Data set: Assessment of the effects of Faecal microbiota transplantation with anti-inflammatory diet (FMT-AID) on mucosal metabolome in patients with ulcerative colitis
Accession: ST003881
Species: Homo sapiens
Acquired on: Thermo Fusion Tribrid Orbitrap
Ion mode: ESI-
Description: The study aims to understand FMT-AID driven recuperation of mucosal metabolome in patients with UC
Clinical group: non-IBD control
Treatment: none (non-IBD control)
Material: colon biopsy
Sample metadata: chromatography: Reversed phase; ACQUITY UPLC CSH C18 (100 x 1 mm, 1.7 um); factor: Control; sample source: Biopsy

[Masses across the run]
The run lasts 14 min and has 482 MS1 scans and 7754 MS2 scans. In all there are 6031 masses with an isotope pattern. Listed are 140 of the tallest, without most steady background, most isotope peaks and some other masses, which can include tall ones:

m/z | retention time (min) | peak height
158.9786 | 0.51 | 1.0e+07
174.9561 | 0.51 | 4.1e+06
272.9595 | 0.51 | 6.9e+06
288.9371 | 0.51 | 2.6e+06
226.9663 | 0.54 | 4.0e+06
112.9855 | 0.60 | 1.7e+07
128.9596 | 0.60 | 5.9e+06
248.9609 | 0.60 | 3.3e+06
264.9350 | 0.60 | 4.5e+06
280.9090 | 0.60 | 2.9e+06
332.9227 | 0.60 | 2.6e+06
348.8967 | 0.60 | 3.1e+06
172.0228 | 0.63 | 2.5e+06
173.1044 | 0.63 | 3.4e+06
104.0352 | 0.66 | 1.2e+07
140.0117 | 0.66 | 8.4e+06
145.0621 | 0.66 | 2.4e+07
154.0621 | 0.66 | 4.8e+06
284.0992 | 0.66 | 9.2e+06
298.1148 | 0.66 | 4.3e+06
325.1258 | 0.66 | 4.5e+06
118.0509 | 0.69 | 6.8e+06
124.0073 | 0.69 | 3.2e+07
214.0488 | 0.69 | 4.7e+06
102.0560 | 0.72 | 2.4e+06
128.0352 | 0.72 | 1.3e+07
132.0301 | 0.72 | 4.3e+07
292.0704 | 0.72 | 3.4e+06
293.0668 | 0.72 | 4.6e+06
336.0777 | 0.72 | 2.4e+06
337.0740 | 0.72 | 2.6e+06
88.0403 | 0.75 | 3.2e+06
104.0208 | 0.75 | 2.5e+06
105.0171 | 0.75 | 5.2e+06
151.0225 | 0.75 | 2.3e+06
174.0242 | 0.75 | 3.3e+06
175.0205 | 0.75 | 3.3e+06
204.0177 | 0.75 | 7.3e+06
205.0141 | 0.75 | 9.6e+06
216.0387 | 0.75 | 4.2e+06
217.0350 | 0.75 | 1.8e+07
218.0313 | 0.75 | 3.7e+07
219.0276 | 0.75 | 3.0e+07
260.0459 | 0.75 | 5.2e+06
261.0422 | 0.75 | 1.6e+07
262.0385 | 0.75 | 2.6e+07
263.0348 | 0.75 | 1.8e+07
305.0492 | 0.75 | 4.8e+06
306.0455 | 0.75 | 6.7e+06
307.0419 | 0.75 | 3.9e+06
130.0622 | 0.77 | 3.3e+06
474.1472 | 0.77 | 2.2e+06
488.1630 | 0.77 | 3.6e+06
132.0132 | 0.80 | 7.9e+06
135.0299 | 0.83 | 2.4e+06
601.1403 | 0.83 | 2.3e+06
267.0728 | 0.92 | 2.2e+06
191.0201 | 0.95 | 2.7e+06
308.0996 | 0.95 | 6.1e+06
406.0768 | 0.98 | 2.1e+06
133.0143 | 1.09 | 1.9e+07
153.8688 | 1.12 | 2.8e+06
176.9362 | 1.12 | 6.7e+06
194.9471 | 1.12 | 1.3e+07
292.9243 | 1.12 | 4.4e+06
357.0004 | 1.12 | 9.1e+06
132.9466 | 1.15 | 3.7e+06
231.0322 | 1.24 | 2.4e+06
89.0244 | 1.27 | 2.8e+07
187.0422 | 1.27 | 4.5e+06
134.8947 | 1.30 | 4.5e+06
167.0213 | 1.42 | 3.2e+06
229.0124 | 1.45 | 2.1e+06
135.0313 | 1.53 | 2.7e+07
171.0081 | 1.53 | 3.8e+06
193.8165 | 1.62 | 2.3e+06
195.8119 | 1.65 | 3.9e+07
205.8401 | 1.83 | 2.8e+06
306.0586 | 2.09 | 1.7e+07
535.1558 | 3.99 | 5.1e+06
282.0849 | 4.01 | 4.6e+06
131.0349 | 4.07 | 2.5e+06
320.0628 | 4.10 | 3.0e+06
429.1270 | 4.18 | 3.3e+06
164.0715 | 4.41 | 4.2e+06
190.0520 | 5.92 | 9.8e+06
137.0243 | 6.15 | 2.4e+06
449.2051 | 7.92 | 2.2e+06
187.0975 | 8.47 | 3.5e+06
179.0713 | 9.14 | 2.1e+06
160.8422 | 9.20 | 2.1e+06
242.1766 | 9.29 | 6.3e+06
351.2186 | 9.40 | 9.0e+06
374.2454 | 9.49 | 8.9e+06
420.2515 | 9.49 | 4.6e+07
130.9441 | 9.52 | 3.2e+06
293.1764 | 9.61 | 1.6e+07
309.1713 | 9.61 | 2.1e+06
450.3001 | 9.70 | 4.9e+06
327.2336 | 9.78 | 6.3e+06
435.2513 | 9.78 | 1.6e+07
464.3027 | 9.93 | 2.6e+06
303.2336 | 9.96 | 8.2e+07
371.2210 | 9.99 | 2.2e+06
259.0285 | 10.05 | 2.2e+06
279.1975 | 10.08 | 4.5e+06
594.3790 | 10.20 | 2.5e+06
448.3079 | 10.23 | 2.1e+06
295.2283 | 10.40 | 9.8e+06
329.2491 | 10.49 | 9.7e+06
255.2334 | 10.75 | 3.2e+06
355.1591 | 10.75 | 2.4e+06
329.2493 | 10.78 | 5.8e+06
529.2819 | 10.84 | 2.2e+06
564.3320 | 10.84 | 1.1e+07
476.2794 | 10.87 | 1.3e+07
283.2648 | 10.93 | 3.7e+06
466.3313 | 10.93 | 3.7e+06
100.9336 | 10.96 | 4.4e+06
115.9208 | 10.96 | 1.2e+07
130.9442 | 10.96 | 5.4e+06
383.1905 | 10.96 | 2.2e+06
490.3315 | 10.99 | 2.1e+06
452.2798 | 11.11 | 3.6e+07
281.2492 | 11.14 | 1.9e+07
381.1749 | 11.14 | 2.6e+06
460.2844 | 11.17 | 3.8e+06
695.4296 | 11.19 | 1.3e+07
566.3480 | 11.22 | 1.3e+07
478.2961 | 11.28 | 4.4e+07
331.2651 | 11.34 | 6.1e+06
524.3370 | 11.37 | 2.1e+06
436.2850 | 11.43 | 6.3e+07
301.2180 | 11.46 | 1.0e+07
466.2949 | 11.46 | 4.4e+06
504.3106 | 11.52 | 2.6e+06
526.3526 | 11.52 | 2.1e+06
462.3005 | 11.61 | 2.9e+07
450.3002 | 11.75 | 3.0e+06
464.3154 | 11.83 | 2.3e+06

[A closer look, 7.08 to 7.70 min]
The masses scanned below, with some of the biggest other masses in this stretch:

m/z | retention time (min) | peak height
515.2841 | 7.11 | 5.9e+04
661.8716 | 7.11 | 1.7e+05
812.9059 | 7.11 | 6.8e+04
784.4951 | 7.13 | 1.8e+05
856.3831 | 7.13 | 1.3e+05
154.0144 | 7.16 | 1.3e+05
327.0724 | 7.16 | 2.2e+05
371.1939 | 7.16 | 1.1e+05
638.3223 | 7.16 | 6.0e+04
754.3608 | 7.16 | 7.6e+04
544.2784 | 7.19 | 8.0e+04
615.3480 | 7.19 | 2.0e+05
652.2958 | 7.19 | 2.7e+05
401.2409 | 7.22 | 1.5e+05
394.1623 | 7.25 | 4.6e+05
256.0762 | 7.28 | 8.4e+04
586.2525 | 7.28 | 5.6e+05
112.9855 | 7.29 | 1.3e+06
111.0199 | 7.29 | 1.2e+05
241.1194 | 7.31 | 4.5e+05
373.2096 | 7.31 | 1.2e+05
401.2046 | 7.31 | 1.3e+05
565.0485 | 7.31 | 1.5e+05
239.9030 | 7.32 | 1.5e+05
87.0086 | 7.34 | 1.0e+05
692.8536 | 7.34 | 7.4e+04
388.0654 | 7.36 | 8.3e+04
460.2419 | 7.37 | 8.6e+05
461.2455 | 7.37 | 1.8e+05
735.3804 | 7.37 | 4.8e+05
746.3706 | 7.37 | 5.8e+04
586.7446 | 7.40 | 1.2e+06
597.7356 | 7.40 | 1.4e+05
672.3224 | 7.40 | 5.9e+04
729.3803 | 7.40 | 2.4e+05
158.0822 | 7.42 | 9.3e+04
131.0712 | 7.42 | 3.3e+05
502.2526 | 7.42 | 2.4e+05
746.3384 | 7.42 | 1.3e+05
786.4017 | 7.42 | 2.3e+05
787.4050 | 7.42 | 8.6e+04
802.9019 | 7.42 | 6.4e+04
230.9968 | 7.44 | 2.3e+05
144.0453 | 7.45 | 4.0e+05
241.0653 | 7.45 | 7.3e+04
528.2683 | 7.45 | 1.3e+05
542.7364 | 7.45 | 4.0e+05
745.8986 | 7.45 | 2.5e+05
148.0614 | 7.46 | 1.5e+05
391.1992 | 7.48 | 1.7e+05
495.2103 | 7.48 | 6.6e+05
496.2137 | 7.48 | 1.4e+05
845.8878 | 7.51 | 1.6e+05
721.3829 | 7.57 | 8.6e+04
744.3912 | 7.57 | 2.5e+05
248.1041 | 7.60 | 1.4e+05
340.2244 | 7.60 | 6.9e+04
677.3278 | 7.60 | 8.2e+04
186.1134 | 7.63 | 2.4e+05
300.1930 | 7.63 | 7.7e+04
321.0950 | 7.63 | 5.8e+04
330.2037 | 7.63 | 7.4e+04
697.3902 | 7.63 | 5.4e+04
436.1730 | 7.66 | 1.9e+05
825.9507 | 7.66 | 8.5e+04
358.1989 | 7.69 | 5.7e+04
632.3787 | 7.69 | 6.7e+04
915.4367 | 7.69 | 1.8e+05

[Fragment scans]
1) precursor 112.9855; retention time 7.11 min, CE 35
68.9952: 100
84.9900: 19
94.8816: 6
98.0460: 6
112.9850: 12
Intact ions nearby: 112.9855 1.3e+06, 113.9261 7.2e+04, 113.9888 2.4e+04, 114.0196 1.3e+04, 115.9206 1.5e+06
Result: Ion C2F3O2-, likely [M-H]- of C2HF3O2; structure open.
Possible structures for C2HF3O2 [M-H]- (probability):
- Trifluoroacetic acid, O=C(O)C(F)(F)F: 49%
- 2,2-difluoro-2-hydroxyacetyl fluoride, O=C(F)C(O)(F)F: 16%
- none of these: 35%
Fragment ions:
- 112.9850 = C2F3O2- (precursor)
- 84.9900 = CF3O- (loss of CO)
- 68.9952 = CF3- (loss of CO2)

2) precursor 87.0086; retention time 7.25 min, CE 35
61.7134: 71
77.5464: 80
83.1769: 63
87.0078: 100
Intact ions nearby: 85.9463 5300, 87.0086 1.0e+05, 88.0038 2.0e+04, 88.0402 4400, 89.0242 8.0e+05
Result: Tentative composition C3H3O3-. This scan alone may not settle the call. Much of the strong signal is not assigned to this ion.

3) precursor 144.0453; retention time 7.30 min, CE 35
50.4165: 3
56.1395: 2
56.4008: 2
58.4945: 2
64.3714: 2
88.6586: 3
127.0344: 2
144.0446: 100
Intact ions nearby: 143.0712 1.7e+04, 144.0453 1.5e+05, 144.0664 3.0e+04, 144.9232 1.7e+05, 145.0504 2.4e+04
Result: Composition C9H6NO-; not identified further. This scan alone may not settle the call.

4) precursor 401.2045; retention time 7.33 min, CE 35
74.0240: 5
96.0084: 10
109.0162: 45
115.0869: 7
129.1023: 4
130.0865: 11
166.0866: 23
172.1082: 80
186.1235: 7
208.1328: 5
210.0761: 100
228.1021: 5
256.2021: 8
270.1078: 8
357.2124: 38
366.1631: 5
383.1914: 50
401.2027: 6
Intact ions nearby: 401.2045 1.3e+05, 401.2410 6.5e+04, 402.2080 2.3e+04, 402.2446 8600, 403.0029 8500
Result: Tentative composition C17H29N4O7-.
Fragment ions:
- 401.2027 = C17H29N4O7- (precursor)
- 383.1914 = C17H27N4O6- (loss of H2O)
- 357.2124 = C16H29N4O5- (loss of CO2)
- 270.1078 = C11H16N3O5-
- 256.2021 = C13H26N3O2-
- 228.1021 = C14H14NO2-
- 210.0761 = C10H12NO4-
- 208.1328 = C12H18NO2-
- 186.1235 = C8H16N3O2-
- 172.1082 = C7H14N3O2-
- 166.0866 = C9H12NO2-
- 130.0865 = C6H12NO2-
- 129.1023 = C6H13N2O-
- 115.0869 = C5H11N2O-
- 109.0162 = C5H3NO2-•
- 96.0084 = C4H2NO2-
- 74.0240 = C2H4NO2-

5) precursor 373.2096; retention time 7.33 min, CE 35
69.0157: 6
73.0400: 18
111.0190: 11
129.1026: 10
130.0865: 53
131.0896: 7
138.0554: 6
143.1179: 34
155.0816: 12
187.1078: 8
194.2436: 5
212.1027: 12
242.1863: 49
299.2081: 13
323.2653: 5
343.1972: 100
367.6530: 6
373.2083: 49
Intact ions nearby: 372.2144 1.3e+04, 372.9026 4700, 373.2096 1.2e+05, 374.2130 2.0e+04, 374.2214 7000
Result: Ion C16H29N4O6-, likely [M-H]- of C16H30N4O6; structure open.
Fragment ions:
- 373.2083 = C16H29N4O6- (precursor)
- 343.1972 = C15H27N4O5- (loss of CH2O)
- 299.2081 = C14H27N4O3- (loss of C2H2O3)
- 242.1863 = C12H24N3O2-
- 212.1027 = C9H14N3O3-
- 187.1078 = C8H15N2O3-
- 155.0816 = C7H11N2O2-
- 143.1179 = C7H15N2O-
- 138.0554 = C7H8NO2-
- 130.0865 = C6H12NO2-
- 129.1026 = C6H13N2O-
- 111.0190 = C4H3N2O2-
- 73.0400 = C2H5N2O-

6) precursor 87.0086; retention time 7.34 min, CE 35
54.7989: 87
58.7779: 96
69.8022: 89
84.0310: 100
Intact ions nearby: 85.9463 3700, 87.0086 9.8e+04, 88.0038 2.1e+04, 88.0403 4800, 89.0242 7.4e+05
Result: Composition C3H3O3-; not identified further. May be an in-source fragment. Much of the strong signal is not assigned to this ion.

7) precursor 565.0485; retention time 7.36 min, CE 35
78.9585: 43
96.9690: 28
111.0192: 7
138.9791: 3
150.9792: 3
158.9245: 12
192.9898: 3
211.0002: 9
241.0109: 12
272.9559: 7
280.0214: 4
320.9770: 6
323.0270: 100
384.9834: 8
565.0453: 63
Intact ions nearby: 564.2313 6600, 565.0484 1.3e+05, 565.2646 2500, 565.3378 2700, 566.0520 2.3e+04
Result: C15H24N2O17P2, seen as [M-H]-. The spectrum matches Uridine diphosphate glucose, O=c1nc(O)ccn1C1OC(COP(=O)(O)OP(=O)(O)OC2OC(CO)C(O)C(O)C2O)C(O)C1O (MSI level 2). Stereochemistry is not determined. Belongs to Pyrimidine nucleotides.
Fragment ions:
- 565.0453 = C15H23N2O17P2- (precursor)
- 384.9834 = C9H11N2O11P2-
- 323.0270 = C9H12N2O9P-
- 320.9770 = C6H11O11P2-
- 280.0214 = C8H11NO8P-
- 241.0109 = C6H10O8P-
- 211.0002 = C5H8O7P-
- 150.9792 = C3H4O5P-
- 138.9791 = C2H4O5P-
- 111.0192 = C4H3N2O2-
- 96.9690 = H2O4P-
- 78.9585 = O3P-

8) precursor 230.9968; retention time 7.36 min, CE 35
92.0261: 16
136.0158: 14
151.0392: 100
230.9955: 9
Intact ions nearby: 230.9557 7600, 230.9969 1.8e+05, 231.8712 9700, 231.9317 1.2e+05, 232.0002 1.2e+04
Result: Ion C8H7O6S-, likely [M-H]- of C8H8O6S; structure open.
Possible structures for C8H8O6S [M-H]- (probability):
- methyl-4-hydroxybenzoate O-sulfate, COC(=O)c1ccc(OS(=O)(=O)O)cc1: 49%
- Vanillin-4-sulfate, COc1cc(C=O)ccc1OS(=O)(=O)O: 4%
- COC(=O)c1cccc(OS(=O)(=O)O)c1 (in silico): 3%
- none of these: 44%
Fragment ions:
- 230.9955 = C8H7O6S- (precursor)
- 151.0392 = C8H7O3- (loss of SO3)
- 136.0158 = C7H4O3-•
- 92.0261 = C6H4O-•

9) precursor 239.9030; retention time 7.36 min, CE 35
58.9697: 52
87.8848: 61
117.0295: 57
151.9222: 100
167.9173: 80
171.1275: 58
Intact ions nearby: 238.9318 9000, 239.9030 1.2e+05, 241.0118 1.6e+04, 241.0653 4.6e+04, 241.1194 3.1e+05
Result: Likely inorganic or metal-containing ion.

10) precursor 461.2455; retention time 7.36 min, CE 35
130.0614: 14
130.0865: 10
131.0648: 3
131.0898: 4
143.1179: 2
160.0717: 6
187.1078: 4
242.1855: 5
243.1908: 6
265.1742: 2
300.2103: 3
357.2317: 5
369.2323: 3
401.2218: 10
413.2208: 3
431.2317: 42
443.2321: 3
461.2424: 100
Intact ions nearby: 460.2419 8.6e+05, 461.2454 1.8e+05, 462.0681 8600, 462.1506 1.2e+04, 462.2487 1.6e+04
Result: Composition C19H34N5O8-; not identified further. What was isolated is the M+1 isotope of that ion.

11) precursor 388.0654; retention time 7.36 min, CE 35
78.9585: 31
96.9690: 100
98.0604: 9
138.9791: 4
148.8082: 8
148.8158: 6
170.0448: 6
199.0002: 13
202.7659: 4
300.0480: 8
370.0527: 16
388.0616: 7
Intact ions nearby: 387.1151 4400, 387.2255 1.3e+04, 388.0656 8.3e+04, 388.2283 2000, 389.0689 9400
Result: Composition C11H19NO12P-; not identified further. Class: Organooxygen compounds.
Fragment ions:
- 388.0616 = C11H19NO12P- (precursor)
- 370.0527 = C11H17NO11P- (loss of H2O)
- 300.0480 = C8H15NO9P- (loss of C3H4O3)
- 199.0002 = C4H8O7P-
- 170.0448 = C7H8NO4-
- 138.9791 = C2H4O5P-
- 98.0604 = C5H8NO-
- 96.9690 = H2O4P-
- 78.9585 = O3P-

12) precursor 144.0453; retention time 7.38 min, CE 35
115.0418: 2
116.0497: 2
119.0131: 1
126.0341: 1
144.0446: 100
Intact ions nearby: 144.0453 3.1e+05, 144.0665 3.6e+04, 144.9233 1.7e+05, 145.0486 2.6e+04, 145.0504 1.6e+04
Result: Ion C9H6NO-, likely [M-H]- of C9H7NO; structure open.
Possible structures for C9H7NO [M-H]- (probability):
- Indole-3-carboxaldehyde, O=Cc1c[nH]c2ccccc12: 48%
- Indole-4-carboxaldehyde, O=Cc1cccc2[nH]ccc12: 6%
- 1H-indole-2-carbaldehyde, O=Cc1cc2ccccc2[nH]1: 3%
- none of these: 43%
Fragment ions:
- 144.0446 = C9H6NO- (precursor)
- 116.0497 = C8H6N- (loss of CO)
- 115.0418 = C8H5N-•

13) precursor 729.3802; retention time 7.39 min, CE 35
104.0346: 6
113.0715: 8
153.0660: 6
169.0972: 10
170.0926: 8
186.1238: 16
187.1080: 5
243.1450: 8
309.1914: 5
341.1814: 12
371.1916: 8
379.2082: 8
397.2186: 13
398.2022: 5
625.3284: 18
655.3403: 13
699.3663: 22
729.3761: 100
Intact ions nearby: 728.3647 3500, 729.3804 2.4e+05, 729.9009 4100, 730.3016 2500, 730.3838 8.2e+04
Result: Losses from the precursor: CH2O to 699.3663. No formula scored well. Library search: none.

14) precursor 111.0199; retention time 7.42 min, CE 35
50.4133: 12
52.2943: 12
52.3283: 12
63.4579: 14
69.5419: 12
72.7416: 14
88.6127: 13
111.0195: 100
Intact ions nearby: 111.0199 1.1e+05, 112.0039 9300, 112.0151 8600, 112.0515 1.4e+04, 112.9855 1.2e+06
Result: Composition C4H3N2O2-; not identified further. This scan alone may not settle the call.

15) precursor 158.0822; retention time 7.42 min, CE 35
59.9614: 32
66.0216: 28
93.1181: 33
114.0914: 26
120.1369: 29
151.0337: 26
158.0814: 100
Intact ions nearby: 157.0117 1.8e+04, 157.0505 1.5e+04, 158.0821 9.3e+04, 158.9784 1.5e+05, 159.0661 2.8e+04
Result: Tentative composition C7H12NO3-. This scan alone may not settle the call. Much of the strong signal is not assigned to this ion.

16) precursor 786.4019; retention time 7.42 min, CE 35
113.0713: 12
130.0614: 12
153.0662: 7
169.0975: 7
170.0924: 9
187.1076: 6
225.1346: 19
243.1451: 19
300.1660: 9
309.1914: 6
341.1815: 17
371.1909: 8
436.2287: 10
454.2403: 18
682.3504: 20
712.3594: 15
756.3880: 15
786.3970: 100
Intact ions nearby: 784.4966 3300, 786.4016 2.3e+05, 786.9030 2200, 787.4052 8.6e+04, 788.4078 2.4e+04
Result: Losses from the precursor: CH2O to 756.3880. No formula scored well. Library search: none.

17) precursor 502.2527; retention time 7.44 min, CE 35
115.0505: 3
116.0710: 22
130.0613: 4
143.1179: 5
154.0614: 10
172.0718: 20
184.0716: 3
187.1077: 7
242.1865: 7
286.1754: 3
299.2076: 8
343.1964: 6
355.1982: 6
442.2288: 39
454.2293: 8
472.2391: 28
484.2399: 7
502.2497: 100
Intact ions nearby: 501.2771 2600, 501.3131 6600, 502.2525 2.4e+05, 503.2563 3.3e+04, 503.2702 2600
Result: Losses from the precursor: H2O to 484.2399, CH2O to 472.2391, C2H4O2 to 442.2288. No formula scored well. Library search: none.

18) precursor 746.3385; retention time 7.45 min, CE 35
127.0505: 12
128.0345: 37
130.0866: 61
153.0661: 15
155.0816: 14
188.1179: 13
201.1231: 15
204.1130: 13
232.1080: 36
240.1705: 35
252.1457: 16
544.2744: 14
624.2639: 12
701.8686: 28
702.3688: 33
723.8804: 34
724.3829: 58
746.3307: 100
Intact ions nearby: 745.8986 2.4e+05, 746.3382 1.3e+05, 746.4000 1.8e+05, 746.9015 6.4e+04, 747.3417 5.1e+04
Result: No formula scored well. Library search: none. The spectrum may be mixed.

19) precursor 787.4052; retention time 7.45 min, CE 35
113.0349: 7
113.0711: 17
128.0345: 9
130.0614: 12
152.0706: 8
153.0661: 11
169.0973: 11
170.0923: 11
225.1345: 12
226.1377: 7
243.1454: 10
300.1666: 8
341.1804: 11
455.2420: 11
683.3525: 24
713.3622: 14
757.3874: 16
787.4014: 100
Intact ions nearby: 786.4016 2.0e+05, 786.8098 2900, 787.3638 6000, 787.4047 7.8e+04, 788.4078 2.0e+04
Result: Losses from the precursor: CH2O to 757.3874. No formula scored well. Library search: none.

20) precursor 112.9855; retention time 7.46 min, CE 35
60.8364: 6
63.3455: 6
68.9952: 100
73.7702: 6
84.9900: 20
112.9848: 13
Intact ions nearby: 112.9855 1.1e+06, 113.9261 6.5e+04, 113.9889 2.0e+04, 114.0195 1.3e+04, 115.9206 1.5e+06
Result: Likely Trifluoroacetic acid, O=C(O)C(F)(F)F (C2HF3O2, [M-H]-).
Possible structures for C2HF3O2 [M-H]- (probability):
- Trifluoroacetic acid, O=C(O)C(F)(F)F: 81%
- none of these: 19%
Fragment ions:
- 112.9848 = C2F3O2- (precursor)
- 84.9900 = CF3O- (loss of CO)
- 68.9952 = CF3- (loss of CO2)

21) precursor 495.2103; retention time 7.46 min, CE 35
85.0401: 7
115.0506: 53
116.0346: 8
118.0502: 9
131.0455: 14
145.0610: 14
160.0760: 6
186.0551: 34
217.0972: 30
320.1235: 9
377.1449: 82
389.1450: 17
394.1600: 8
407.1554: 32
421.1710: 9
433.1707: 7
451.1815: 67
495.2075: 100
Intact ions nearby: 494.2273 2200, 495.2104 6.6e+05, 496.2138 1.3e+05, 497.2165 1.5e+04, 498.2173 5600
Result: Likely metal adduct ion.

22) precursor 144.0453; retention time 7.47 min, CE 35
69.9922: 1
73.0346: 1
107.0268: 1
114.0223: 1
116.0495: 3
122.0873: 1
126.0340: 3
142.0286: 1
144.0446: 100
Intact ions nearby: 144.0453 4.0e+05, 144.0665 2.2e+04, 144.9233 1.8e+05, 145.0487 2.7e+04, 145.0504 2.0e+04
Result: [M-H]- of C9H7NO; best candidate, uncertain: Indole-3-carboxaldehyde, O=Cc1c[nH]c2ccccc12.

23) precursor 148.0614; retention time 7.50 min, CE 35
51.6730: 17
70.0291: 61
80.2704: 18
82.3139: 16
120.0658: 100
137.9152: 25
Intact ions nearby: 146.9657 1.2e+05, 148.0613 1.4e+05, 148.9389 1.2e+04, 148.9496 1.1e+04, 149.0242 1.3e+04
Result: Tentative composition C5H10NO4-.
Fragment ions:
- 120.0658 = C4H10NO3- (loss of CO)
- 70.0291 = C3H4NO- (loss of C2H6O3)

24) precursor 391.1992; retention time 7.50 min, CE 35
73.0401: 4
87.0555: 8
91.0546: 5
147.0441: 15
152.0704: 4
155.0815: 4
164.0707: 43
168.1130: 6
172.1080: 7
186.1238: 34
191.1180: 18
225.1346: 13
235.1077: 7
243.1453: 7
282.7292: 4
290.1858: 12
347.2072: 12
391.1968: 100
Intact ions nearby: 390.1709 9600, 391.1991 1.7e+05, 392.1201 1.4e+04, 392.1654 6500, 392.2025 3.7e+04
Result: Ion C19H27N4O5-, likely [M-H]- of C19H28N4O5; structure open.
Possible structures for C19H28N4O5 [M-H]- (probability):
- CC(NC(=O)C(NC(=O)CN)C(C)C)C(=O)NC(Cc1ccccc1)C(=O)O (in silico): 17%
- none of these: 83%
Fragment ions:
- 391.1968 = C19H27N4O5- (precursor)
- 347.2072 = C18H27N4O3- (loss of CO2)
- 290.1858 = C16H24N3O2-
- 243.1453 = C10H19N4O3-
- 235.1077 = C12H15N2O3-
- 225.1346 = C10H17N4O2-
- 191.1180 = C11H15N2O-
- 186.1238 = C8H16N3O2-
- 172.1080 = C7H14N3O2-
- 168.1130 = C8H14N3O-
- 164.0707 = C9H10NO2-
- 155.0815 = C7H11N2O2-
- 152.0704 = C8H10NO2-
- 147.0441 = C9H7O2-
- 91.0546 = C7H7-
- 87.0555 = C3H7N2O-
- 73.0401 = C2H5N2O-

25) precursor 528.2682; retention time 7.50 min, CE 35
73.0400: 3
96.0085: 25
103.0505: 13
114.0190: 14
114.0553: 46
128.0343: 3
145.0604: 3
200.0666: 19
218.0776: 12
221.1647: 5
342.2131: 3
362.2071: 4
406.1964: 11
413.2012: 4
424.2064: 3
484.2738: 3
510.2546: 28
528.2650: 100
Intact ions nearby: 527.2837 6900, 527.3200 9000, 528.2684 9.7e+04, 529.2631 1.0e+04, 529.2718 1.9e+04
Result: Losses from the precursor: H2O to 510.2546. No formula scored well. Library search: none.

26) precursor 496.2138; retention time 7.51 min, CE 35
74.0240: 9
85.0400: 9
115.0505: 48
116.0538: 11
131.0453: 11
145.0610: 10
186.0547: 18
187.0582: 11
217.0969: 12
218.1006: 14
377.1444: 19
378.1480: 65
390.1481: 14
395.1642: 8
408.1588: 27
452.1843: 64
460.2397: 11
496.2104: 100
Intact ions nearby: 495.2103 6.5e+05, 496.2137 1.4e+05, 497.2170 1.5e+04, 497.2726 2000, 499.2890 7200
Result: No formula scored well. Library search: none.

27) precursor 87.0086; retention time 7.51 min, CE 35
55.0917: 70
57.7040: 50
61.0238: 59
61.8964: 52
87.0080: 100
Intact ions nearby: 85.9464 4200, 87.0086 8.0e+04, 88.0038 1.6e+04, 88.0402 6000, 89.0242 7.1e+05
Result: Tentative composition C3H3O3-. This scan alone may not settle the call. Much of the strong signal is not assigned to this ion.

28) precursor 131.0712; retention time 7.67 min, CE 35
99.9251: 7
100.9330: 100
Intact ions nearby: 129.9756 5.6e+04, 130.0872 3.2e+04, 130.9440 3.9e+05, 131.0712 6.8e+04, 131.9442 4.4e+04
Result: Likely inorganic or metal-containing ion. The spectrum may be mixed.

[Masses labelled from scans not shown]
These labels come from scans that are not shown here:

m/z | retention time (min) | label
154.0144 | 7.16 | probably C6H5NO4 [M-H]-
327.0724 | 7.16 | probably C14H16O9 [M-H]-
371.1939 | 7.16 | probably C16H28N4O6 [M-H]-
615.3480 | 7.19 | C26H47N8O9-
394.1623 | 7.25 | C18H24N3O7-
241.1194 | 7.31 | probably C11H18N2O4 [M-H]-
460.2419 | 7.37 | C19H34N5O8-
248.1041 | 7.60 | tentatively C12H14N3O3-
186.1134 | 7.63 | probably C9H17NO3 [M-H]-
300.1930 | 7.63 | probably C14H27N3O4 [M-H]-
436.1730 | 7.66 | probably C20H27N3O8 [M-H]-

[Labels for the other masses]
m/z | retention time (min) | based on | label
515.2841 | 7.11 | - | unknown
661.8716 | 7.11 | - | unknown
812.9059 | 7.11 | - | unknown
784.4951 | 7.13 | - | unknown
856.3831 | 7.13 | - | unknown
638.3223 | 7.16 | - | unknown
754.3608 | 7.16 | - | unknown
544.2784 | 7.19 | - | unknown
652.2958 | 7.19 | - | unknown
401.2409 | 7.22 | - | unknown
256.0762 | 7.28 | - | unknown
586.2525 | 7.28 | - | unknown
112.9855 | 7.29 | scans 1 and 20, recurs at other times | likely Trifluoroacetic acid, C2HF3O2 [M-H]-, usually a lab contaminant (perhaps background, or a peak's tail)
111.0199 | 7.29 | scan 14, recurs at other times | probably C4H3N2O2- (perhaps background, or a peak's tail)
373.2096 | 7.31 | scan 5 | probably C16H30N4O6 [M-H]-
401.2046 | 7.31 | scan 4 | tentatively C17H29N4O7-
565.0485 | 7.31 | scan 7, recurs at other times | putatively Uridine diphosphate glucose or an isomer, C15H24N2O17P2 [M-H]- (perhaps background, or a peak's tail)
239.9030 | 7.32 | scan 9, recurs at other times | probably an inorganic or metal-containing ion (perhaps background, or a peak's tail)
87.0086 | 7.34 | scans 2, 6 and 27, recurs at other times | tentatively C3H3O3- (the spectrum may be mixed) (perhaps background, or a peak's tail)
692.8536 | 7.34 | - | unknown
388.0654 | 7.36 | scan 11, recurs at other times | C11H19NO12P- (perhaps background, or a peak's tail)
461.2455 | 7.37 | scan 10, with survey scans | probably an isotope peak of 460.2419
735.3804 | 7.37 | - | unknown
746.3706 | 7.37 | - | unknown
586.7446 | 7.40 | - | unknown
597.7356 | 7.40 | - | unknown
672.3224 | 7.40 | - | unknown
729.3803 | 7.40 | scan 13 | unknown
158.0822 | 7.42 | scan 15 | tentatively C7H12NO3- (the spectrum may be mixed)
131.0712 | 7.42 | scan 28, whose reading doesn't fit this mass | unknown
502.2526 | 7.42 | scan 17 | unknown
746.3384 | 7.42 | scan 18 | unknown
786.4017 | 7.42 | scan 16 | unknown
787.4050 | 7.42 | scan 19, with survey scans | probably an isotope peak of 786.4017
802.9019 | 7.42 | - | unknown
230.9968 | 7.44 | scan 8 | probably C8H8O6S [M-H]-
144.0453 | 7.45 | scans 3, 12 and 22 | tentatively Indole-3-carboxaldehyde, C9H7NO [M-H]-
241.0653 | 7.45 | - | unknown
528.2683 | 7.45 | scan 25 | unknown
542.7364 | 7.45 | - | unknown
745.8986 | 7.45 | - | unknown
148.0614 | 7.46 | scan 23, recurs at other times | tentatively C5H10NO4- (perhaps background, or a peak's tail)
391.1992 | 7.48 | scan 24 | probably C19H28N4O5 [M-H]-
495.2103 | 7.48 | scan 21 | probably a metal adduct ion
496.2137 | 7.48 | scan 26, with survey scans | probably an isotope peak of 495.2103
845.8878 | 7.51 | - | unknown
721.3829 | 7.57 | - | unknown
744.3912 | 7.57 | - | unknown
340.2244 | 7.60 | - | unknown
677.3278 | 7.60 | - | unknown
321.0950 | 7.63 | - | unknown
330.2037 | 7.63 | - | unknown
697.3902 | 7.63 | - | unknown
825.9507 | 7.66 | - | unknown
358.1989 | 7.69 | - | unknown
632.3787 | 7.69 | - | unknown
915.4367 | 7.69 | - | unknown